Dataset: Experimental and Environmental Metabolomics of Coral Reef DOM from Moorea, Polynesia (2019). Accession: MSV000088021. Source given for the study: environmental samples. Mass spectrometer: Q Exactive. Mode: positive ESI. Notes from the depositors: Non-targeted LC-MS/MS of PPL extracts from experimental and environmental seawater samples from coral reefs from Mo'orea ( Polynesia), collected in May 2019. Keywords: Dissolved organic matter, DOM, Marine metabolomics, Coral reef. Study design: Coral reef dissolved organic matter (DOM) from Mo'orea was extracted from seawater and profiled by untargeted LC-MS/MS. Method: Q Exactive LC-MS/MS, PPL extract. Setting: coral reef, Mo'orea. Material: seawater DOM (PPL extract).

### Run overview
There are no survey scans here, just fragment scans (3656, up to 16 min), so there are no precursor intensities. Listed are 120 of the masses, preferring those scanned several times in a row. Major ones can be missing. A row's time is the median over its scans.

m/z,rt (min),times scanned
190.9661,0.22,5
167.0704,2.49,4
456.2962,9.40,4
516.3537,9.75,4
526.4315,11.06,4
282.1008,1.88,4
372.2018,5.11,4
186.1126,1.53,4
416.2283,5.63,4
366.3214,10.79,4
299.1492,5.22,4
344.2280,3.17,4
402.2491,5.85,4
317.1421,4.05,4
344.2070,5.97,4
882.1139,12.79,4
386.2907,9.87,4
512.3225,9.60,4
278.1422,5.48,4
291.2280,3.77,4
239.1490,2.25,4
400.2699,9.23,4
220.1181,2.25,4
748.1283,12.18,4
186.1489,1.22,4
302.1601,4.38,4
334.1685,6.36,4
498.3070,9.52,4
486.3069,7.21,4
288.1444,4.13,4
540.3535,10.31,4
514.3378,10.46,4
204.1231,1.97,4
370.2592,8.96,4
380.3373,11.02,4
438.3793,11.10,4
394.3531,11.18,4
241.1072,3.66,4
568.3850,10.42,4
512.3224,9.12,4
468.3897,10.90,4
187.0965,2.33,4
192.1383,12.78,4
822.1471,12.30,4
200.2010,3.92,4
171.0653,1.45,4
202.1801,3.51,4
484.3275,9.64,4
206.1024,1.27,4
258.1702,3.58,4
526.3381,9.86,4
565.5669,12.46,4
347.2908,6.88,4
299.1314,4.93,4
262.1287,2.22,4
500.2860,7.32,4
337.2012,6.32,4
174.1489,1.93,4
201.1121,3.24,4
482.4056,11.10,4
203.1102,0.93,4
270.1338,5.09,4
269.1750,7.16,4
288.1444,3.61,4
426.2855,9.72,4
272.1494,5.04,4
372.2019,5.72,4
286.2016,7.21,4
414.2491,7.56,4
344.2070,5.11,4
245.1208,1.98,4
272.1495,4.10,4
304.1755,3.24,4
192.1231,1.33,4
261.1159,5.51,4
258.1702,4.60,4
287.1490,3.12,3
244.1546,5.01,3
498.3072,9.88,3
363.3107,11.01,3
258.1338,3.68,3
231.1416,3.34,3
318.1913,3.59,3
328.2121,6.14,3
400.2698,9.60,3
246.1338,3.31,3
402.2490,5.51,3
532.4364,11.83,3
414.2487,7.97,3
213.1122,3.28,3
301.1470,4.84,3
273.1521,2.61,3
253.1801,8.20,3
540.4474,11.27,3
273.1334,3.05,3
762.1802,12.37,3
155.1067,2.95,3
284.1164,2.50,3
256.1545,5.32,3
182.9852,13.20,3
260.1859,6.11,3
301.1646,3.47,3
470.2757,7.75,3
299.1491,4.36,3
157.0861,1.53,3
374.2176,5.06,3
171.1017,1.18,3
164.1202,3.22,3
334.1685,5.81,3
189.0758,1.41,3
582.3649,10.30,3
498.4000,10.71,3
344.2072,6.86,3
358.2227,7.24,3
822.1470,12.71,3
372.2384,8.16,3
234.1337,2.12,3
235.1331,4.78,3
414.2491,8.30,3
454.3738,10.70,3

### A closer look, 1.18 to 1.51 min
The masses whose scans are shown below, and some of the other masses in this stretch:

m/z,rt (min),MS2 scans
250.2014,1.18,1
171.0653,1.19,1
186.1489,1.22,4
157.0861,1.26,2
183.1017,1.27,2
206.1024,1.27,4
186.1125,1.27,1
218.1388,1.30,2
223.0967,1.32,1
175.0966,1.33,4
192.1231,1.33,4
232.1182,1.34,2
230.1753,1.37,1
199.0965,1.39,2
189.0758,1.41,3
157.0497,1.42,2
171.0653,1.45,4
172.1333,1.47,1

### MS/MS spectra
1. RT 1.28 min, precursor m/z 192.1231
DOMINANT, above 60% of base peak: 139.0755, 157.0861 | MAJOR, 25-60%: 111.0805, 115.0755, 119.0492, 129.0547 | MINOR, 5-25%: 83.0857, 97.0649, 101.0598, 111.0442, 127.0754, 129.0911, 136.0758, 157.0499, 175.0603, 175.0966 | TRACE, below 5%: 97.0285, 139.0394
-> Likely formula C8H14O4 ([M+NH4]+, ion C8H18NO4+). Estimated probability 0.96.
Fragment ions: 83.0857 = C6H11+ | 97.0285 = C5H5O2+ | 97.0649 = C6H9O+ | 101.0598 = C5H9O2+ (C3H9NO2 lost) | 111.0442 = C6H7O2+ | 111.0805 = C7H11O+ | 115.0755 = C6H11O2+ (C2H7NO2 lost) | 129.0547 = C6H9O3+ | 129.0911 = C7H13O2+ (CH5NO2 lost) | 157.0861 = C8H13O3+ (H2O + NH3 lost) | 175.0966 = C8H15O4+ (NH3 lost)

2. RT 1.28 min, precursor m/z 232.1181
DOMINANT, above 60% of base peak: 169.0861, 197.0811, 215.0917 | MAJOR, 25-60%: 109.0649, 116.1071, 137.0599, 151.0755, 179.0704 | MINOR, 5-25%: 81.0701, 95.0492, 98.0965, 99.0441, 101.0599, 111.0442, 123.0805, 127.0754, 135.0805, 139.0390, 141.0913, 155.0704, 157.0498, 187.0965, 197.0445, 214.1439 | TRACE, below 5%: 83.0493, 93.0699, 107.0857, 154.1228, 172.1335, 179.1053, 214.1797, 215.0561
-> The ion is C10H18NO5+. Estimated probability 1.00.
Fragment ions: 81.0701 = C6H9+ | 83.0493 = C5H7O+ | 93.0699 = C7H9+ | 95.0492 = C6H7O+ | 99.0441 = C5H7O2+ | 101.0599 = C5H9O2+ | 107.0857 = C8H11+ | 109.0649 = C7H9O+ | 111.0442 = C6H7O2+ | 137.0599 = C8H9O2+ | 139.0390 = C7H7O3+ | 141.0913 = C8H13O2+ (C2H5NO3 lost) | 151.0755 = C9H11O2+ | 154.1228 = C9H16NO+ (CH2O4 lost) | 155.0704 = C8H11O3+ (C2H7NO2 lost) | 157.0498 = C7H9O4+ (C3H9NO lost) | 169.0861 = C9H13O3+ (CH5NO2 lost) | 179.0704 = C10H11O3+ (2 H2O + NH3 lost) | 187.0965 = C9H15O4+ (CH3NO lost) | 197.0811 = C10H13O4+ (H2O + NH3 lost) | 215.0917 = C10H15O5+ (NH3 lost)

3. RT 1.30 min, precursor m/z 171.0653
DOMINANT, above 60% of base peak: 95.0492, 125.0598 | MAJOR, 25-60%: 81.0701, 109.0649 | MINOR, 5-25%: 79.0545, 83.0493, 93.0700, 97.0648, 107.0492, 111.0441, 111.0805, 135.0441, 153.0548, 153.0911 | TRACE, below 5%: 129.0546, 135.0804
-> The ion is C8H11O4+. Estimated probability 1.00.
Fragment ions: 79.0545 = C6H7+ (C2H4O4 lost) | 81.0701 = C6H9+ (C2H2O4 lost) | 83.0493 = C5H7O+ (C3H4O3 lost) | 93.0700 = C7H9+ (CH2O4 lost) | 95.0492 = C6H7O+ (C2H4O3 lost) | 97.0648 = C6H9O+ (C2H2O3 lost) | 107.0492 = C7H7O+ (CH2O2 + H2O lost) | 109.0649 = C7H9O+ (CH2O3 lost) | 111.0441 = C6H7O2+ (C2H4O2 lost) | 129.0546 = C6H9O3+ (C2H2O lost) | 135.0441 = C8H7O2+ (2 H2O lost) | 153.0548 = C8H9O3+ (H2O lost)

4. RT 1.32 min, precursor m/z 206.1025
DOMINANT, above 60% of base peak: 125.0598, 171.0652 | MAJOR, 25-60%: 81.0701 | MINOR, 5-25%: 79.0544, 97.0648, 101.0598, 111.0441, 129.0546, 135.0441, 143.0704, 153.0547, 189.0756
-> Likely formula C8H12O5 ([M+NH4]+, ion C8H16NO5+). Estimated probability 0.99.
Fragment ions: 79.0544 = C6H7+ | 81.0701 = C6H9+ | 97.0648 = C6H9O+ | 101.0598 = C5H9O2+ | 111.0441 = C6H7O2+ | 129.0546 = C6H9O3+ (C2H7NO2 lost) | 135.0441 = C8H7O2+ | 143.0704 = C7H11O3+ (CH5NO2 lost) | 153.0547 = C8H9O3+ (2 H2O + NH3 lost) | 171.0652 = C8H11O4+ (H2O + NH3 lost) | 189.0756 = C8H13O5+ (NH3 lost)

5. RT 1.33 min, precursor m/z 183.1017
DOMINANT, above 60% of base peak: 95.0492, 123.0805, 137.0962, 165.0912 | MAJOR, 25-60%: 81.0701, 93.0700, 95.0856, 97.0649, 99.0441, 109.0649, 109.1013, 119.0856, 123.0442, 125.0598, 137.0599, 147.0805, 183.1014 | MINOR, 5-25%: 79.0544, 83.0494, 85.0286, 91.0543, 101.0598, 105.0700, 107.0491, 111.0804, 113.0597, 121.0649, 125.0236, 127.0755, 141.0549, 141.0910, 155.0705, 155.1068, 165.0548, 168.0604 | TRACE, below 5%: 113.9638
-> The ion is C10H15O3+. Estimated probability 1.00.
Fragment ions: 79.0544 = C6H7+ | 81.0701 = C6H9+ | 83.0494 = C5H7O+ | 85.0286 = C4H5O2+ (C6H10O lost) | 91.0543 = C7H7+ (C3H8O3 lost) | 93.0700 = C7H9+ (C3H6O3 lost) | 95.0492 = C6H7O+ (C4H8O2 lost) | 95.0856 = C7H11+ (C3H4O3 lost) | 97.0649 = C6H9O+ (C4H6O2 lost) | 99.0441 = C5H7O2+ (C5H8O lost) | 101.0598 = C5H9O2+ (C5H6O lost) | 105.0700 = C8H9+ (C2H6O3 lost) | 107.0491 = C7H7O+ (C3H8O2 lost) | 109.0649 = C7H9O+ (C3H6O2 lost) | 109.1013 = C8H13+ (C2H2O3 lost) | 111.0804 = C7H11O+ (C3H4O2 lost) | 113.0597 = C6H9O2+ (C4H6O lost) | 119.0856 = C9H11+ (CH2O2 + H2O lost) | 123.0442 = C7H7O2+ (C3H8O lost) | 125.0236 = C6H5O3+ (C4H10 lost) | 137.0599 = C8H9O2+ (C2H6O lost) | 141.0549 = C7H9O3+ (C3H6 lost) | 141.0910 = C8H13O2+ (C2H2O lost) | 147.0805 = C10H11O+ (2 H2O lost) | 155.0705 = C8H11O3+ (C2H4 lost) | 155.1068 = C9H15O2+ (CO lost) | 183.1014 = C10H15O3+ precursor

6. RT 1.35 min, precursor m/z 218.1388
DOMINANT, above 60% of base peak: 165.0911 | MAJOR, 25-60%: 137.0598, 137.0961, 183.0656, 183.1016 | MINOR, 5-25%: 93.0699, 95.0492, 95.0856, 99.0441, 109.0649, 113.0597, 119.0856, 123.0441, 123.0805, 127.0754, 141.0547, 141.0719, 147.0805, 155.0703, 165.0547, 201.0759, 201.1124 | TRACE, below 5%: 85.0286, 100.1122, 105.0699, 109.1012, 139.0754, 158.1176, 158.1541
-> Likely formula C10H16O4 ([M+NH4]+, ion C10H20NO4+). Estimated probability 0.99.
Fragment ions: 85.0286 = C4H5O2+ | 93.0699 = C7H9+ | 95.0492 = C6H7O+ | 95.0856 = C7H11+ | 99.0441 = C5H7O2+ | 105.0699 = C8H9+ | 109.0649 = C7H9O+ | 109.1012 = C8H13+ | 113.0597 = C6H9O2+ | 119.0856 = C9H11+ | 123.0441 = C7H7O2+ | 137.0598 = C8H9O2+ | 141.0547 = C7H9O3+ | 147.0805 = C10H11O+ | 155.0703 = C8H11O3+ | 158.1176 = C8H16NO2+ (C2H4O2 lost) | 183.1016 = C10H15O3+ (H2O + NH3 lost) | 201.1124 = C10H17O4+ (NH3 lost)

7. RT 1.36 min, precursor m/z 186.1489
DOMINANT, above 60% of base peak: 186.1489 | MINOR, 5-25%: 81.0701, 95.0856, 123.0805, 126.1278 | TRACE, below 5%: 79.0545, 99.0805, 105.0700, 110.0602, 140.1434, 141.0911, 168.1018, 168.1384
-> Likely formula C10H19NO2 ([M+H]+, ion C10H20NO2+). Estimated probability 0.88.
Fragment ions: 79.0545 = C6H7+ | 81.0701 = C6H9+ | 95.0856 = C7H11+ (C3H9NO2 lost) | 99.0805 = C6H11O+ (C4H9NO lost) | 105.0700 = C8H9+ | 126.1278 = C8H16N+ (C2H4O2 lost) | 140.1434 = C9H18N+ (CH2O2 lost) | 141.0911 = C8H13O2+ (C2H7N lost) | 168.1384 = C10H18NO+ (H2O lost) | 186.1489 = C10H20NO2+ precursor

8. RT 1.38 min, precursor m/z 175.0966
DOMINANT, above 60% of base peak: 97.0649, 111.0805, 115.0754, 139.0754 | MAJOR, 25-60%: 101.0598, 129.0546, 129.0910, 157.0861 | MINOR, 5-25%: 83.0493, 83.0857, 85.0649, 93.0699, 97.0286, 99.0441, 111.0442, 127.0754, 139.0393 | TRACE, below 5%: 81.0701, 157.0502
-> The ion is C8H15O4+. Estimated probability 1.00.
Fragment ions: 81.0701 = C6H9+ (C2H6O4 lost) | 83.0493 = C5H7O+ (C3H8O3 lost) | 83.0857 = C6H11+ (C2H4O4 lost) | 85.0649 = C5H9O+ (C3H6O3 lost) | 93.0699 = C7H9+ | 97.0286 = C5H5O2+ | 97.0649 = C6H9O+ (C2H6O3 lost) | 99.0441 = C5H7O2+ (C3H8O2 lost) | 101.0598 = C5H9O2+ (C3H6O2 lost) | 111.0442 = C6H7O2+ | 111.0805 = C7H11O+ (CH2O2 + H2O lost) | 115.0754 = C6H11O2+ (C2H4O2 lost) | 129.0546 = C6H9O3+ (C2H6O lost) | 129.0910 = C7H13O2+ (CH2O2 lost) | 157.0861 = C8H13O3+ (H2O lost)

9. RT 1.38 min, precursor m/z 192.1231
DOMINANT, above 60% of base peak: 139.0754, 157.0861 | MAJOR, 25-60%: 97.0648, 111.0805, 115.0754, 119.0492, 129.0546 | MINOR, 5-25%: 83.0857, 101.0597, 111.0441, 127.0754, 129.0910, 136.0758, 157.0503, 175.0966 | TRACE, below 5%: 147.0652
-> Likely formula C8H14O4 ([M+NH4]+, ion C8H18NO4+). Estimated probability 0.97.
Ranked candidates for C8H14O4 [M+NH4]+: Suberic acid, O=C(O)CCCCCCC(=O)O: 0.35 | something else: 0.65
Fragment ions: 83.0857 = C6H11+ | 97.0648 = C6H9O+ | 101.0597 = C5H9O2+ (C3H9NO2 lost) | 111.0441 = C6H7O2+ | 111.0805 = C7H11O+ | 115.0754 = C6H11O2+ (C2H7NO2 lost) | 129.0546 = C6H9O3+ | 129.0910 = C7H13O2+ (CH5NO2 lost) | 147.0652 = C6H11O4+ (C2H7N lost) | 157.0861 = C8H13O3+ (H2O + NH3 lost) | 175.0966 = C8H15O4+ (NH3 lost)

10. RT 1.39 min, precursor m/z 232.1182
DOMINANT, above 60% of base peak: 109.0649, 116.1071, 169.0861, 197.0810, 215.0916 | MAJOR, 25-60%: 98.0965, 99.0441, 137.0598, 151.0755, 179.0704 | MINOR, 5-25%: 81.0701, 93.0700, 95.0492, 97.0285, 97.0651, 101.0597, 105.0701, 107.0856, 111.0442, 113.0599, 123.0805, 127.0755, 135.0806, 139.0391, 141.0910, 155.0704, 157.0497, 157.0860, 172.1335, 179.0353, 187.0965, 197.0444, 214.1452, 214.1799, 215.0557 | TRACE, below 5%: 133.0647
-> The ion is C10H18NO5+. Estimated probability 1.00.
Fragment ions: 81.0701 = C6H9+ | 93.0700 = C7H9+ | 95.0492 = C6H7O+ | 97.0285 = C5H5O2+ | 97.0651 = C6H9O+ | 99.0441 = C5H7O2+ | 101.0597 = C5H9O2+ | 105.0701 = C8H9+ | 107.0856 = C8H11+ | 109.0649 = C7H9O+ | 111.0442 = C6H7O2+ | 113.0599 = C6H9O2+ | 133.0647 = C9H9O+ | 137.0598 = C8H9O2+ | 139.0391 = C7H7O3+ | 141.0910 = C8H13O2+ (C2H5NO3 lost) | 151.0755 = C9H11O2+ | 155.0704 = C8H11O3+ (C2H7NO2 lost) | 157.0497 = C7H9O4+ (C3H9NO lost) | 157.0860 = C8H13O3+ (C2H5NO2 lost) | 169.0861 = C9H13O3+ (CH5NO2 lost) | 179.0704 = C10H11O3+ (2 H2O + NH3 lost) | 187.0965 = C9H15O4+ (CH3NO lost) | 197.0810 = C10H13O4+ (H2O + NH3 lost) | 215.0916 = C10H15O5+ (NH3 lost)

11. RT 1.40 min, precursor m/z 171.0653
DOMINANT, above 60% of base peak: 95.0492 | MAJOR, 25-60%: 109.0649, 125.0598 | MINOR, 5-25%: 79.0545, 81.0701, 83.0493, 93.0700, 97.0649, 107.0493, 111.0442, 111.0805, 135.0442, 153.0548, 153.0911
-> The ion is C8H11O4+. Estimated probability 1.00.
Fragment ions: 79.0545 = C6H7+ (C2H4O4 lost) | 81.0701 = C6H9+ (C2H2O4 lost) | 83.0493 = C5H7O+ (C3H4O3 lost) | 93.0700 = C7H9+ (CH2O4 lost) | 95.0492 = C6H7O+ (C2H4O3 lost) | 97.0649 = C6H9O+ (C2H2O3 lost) | 107.0493 = C7H7O+ (CH2O2 + H2O lost) | 109.0649 = C7H9O+ (CH2O3 lost) | 111.0442 = C6H7O2+ (C2H4O2 lost) | 135.0442 = C8H7O2+ (2 H2O lost) | 153.0548 = C8H9O3+ (H2O lost)

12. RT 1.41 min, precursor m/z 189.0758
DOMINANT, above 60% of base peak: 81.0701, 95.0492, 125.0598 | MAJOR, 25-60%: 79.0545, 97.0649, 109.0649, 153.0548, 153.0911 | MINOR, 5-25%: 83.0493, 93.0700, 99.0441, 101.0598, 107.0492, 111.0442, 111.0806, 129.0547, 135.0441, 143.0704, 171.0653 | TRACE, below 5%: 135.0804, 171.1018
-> Likely formula C8H12O5 ([M+H]+, ion C8H13O5+). Estimated probability 0.72.
Fragment ions: 79.0545 = C6H7+ | 81.0701 = C6H9+ | 83.0493 = C5H7O+ | 93.0700 = C7H9+ (CH4O5 lost) | 95.0492 = C6H7O+ (C2H6O4 lost) | 97.0649 = C6H9O+ (C2H4O4 lost) | 99.0441 = C5H7O2+ (C3H6O3 lost) | 101.0598 = C5H9O2+ (C3H4O3 lost) | 107.0492 = C7H7O+ | 109.0649 = C7H9O+ (CH4O4 lost) | 111.0442 = C6H7O2+ (C2H6O3 lost) | 111.0806 = C7H11O+ (CH2O4 lost) | 129.0547 = C6H9O3+ (C2H4O2 lost) | 135.0441 = C8H7O2+ (3 H2O lost) | 143.0704 = C7H11O3+ (CH2O2 lost) | 153.0548 = C8H9O3+ (2 H2O lost) | 171.0653 = C8H11O4+ (H2O lost)

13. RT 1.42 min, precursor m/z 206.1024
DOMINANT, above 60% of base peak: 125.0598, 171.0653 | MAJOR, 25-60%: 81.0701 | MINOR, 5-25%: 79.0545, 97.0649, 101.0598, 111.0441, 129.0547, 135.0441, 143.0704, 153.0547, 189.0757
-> Likely formula C8H12O5 ([M+NH4]+, ion C8H16NO5+). Estimated probability 0.99.
Fragment ions: 79.0545 = C6H7+ | 81.0701 = C6H9+ | 97.0649 = C6H9O+ | 101.0598 = C5H9O2+ | 111.0441 = C6H7O2+ | 129.0547 = C6H9O3+ (C2H7NO2 lost) | 135.0441 = C8H7O2+ | 143.0704 = C7H11O3+ (CH5NO2 lost) | 153.0547 = C8H9O3+ (2 H2O + NH3 lost) | 171.0653 = C8H11O4+ (H2O + NH3 lost) | 189.0757 = C8H13O5+ (NH3 lost)

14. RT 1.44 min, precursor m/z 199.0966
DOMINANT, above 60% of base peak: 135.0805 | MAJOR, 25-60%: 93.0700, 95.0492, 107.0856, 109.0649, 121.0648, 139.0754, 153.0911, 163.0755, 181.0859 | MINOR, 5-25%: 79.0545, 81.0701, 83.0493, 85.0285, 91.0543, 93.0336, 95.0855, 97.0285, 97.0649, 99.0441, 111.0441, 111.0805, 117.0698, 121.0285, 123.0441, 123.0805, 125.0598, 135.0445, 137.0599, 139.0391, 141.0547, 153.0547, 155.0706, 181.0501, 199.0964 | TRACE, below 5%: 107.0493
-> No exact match. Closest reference: 7,8-dihydroxy-3,5,7-trimethyl-8,8a-dihydro-1H-isochromen-6(7H)-one, CC1=CC2=C(C)C(=O)C(C)(O)C(O)C2CO1 ([M+H]+ 225.1121), shifted by -26.0157 (-C2H2). (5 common, 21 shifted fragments) Likely C10H14O4, observed as [M+H]+. Treat the relationship as a lead only.
Fragment ions: 79.0545 = C6H7+ | 81.0701 = C6H9+ | 83.0493 = C5H7O+ | 91.0543 = C7H7+ | 93.0700 = C7H9+ | 95.0492 = C6H7O+ | 97.0649 = C6H9O+ | 107.0493 = C7H7O+ (C3H8O3 lost) | 107.0856 = C8H11+ (C2H4O4 lost) | 109.0649 = C7H9O+ (C3H6O3 lost) | 111.0805 = C7H11O+ (C3H4O3 lost) | 117.0698 = C9H9+ | 123.0441 = C7H7O2+ (C3H8O2 lost) | 137.0599 = C8H9O2+ (C2H6O2 lost) | 163.0755 = C10H11O2+ (2 H2O lost) | 181.0859 = C10H13O3+ (H2O lost) | 199.0964 = C10H15O4+ precursor

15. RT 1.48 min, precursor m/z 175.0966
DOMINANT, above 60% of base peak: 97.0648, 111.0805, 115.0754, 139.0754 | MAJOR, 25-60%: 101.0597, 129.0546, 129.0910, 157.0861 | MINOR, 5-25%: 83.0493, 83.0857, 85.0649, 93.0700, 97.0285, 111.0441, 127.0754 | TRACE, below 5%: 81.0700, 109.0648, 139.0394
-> The ion is C8H15O4+. Estimated probability 1.00.
Fragment ions: 81.0700 = C6H9+ (C2H6O4 lost) | 83.0493 = C5H7O+ (C3H8O3 lost) | 83.0857 = C6H11+ (C2H4O4 lost) | 85.0649 = C5H9O+ (C3H6O3 lost) | 93.0700 = C7H9+ | 97.0285 = C5H5O2+ | 97.0648 = C6H9O+ (C2H6O3 lost) | 101.0597 = C5H9O2+ (C3H6O2 lost) | 109.0648 = C7H9O+ | 111.0441 = C6H7O2+ | 111.0805 = C7H11O+ (CH2O2 + H2O lost) | 115.0754 = C6H11O2+ (C2H4O2 lost) | 129.0546 = C6H9O3+ (C2H6O lost) | 129.0910 = C7H13O2+ (CH2O2 lost) | 157.0861 = C8H13O3+ (H2O lost)

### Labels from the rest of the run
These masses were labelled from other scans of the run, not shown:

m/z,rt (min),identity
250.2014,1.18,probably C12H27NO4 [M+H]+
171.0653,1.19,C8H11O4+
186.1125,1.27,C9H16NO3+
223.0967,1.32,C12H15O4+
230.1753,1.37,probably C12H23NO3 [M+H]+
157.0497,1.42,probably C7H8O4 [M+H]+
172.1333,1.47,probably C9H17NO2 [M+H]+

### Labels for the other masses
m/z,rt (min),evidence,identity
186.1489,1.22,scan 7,probably C10H19NO2 [M+H]+
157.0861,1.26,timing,probably [M+H-H2O]+ of the molecule that gives 192.1231 (C8H14O4)
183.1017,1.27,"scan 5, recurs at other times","C10H15O3+ (perhaps background, or a peak's tail)"
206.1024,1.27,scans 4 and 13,probably C8H12O5 [M+NH4]+
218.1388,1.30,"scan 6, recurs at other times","probably C10H16O4 [M+NH4]+ (perhaps background, or a peak's tail)"
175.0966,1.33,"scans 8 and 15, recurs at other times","C8H15O4+ (perhaps background, or a peak's tail)"
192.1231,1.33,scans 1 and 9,probably C8H14O4 [M+NH4]+
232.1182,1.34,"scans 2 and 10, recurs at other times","C10H18NO5+ (perhaps background, or a peak's tail)"
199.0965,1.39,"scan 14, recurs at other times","probably C10H14O4 [M+H]+ (perhaps background, or a peak's tail)"
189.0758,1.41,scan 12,probably C8H12O5 [M+H]+
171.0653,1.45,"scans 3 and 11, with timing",probably [M+H-H2O]+ of the molecule that gives 189.0758 (C8H12O5)

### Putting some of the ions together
- At 1.33 min, 2 masses probably come from one molecule, C8H14O4: 192.1231 [M+NH4]+ and 157.0861 [M+H-H2O]+.
- At 1.41 min, 2 masses probably come from one molecule, C8H12O5: 189.0758 [M+H]+ and 171.0653 [M+H-H2O]+.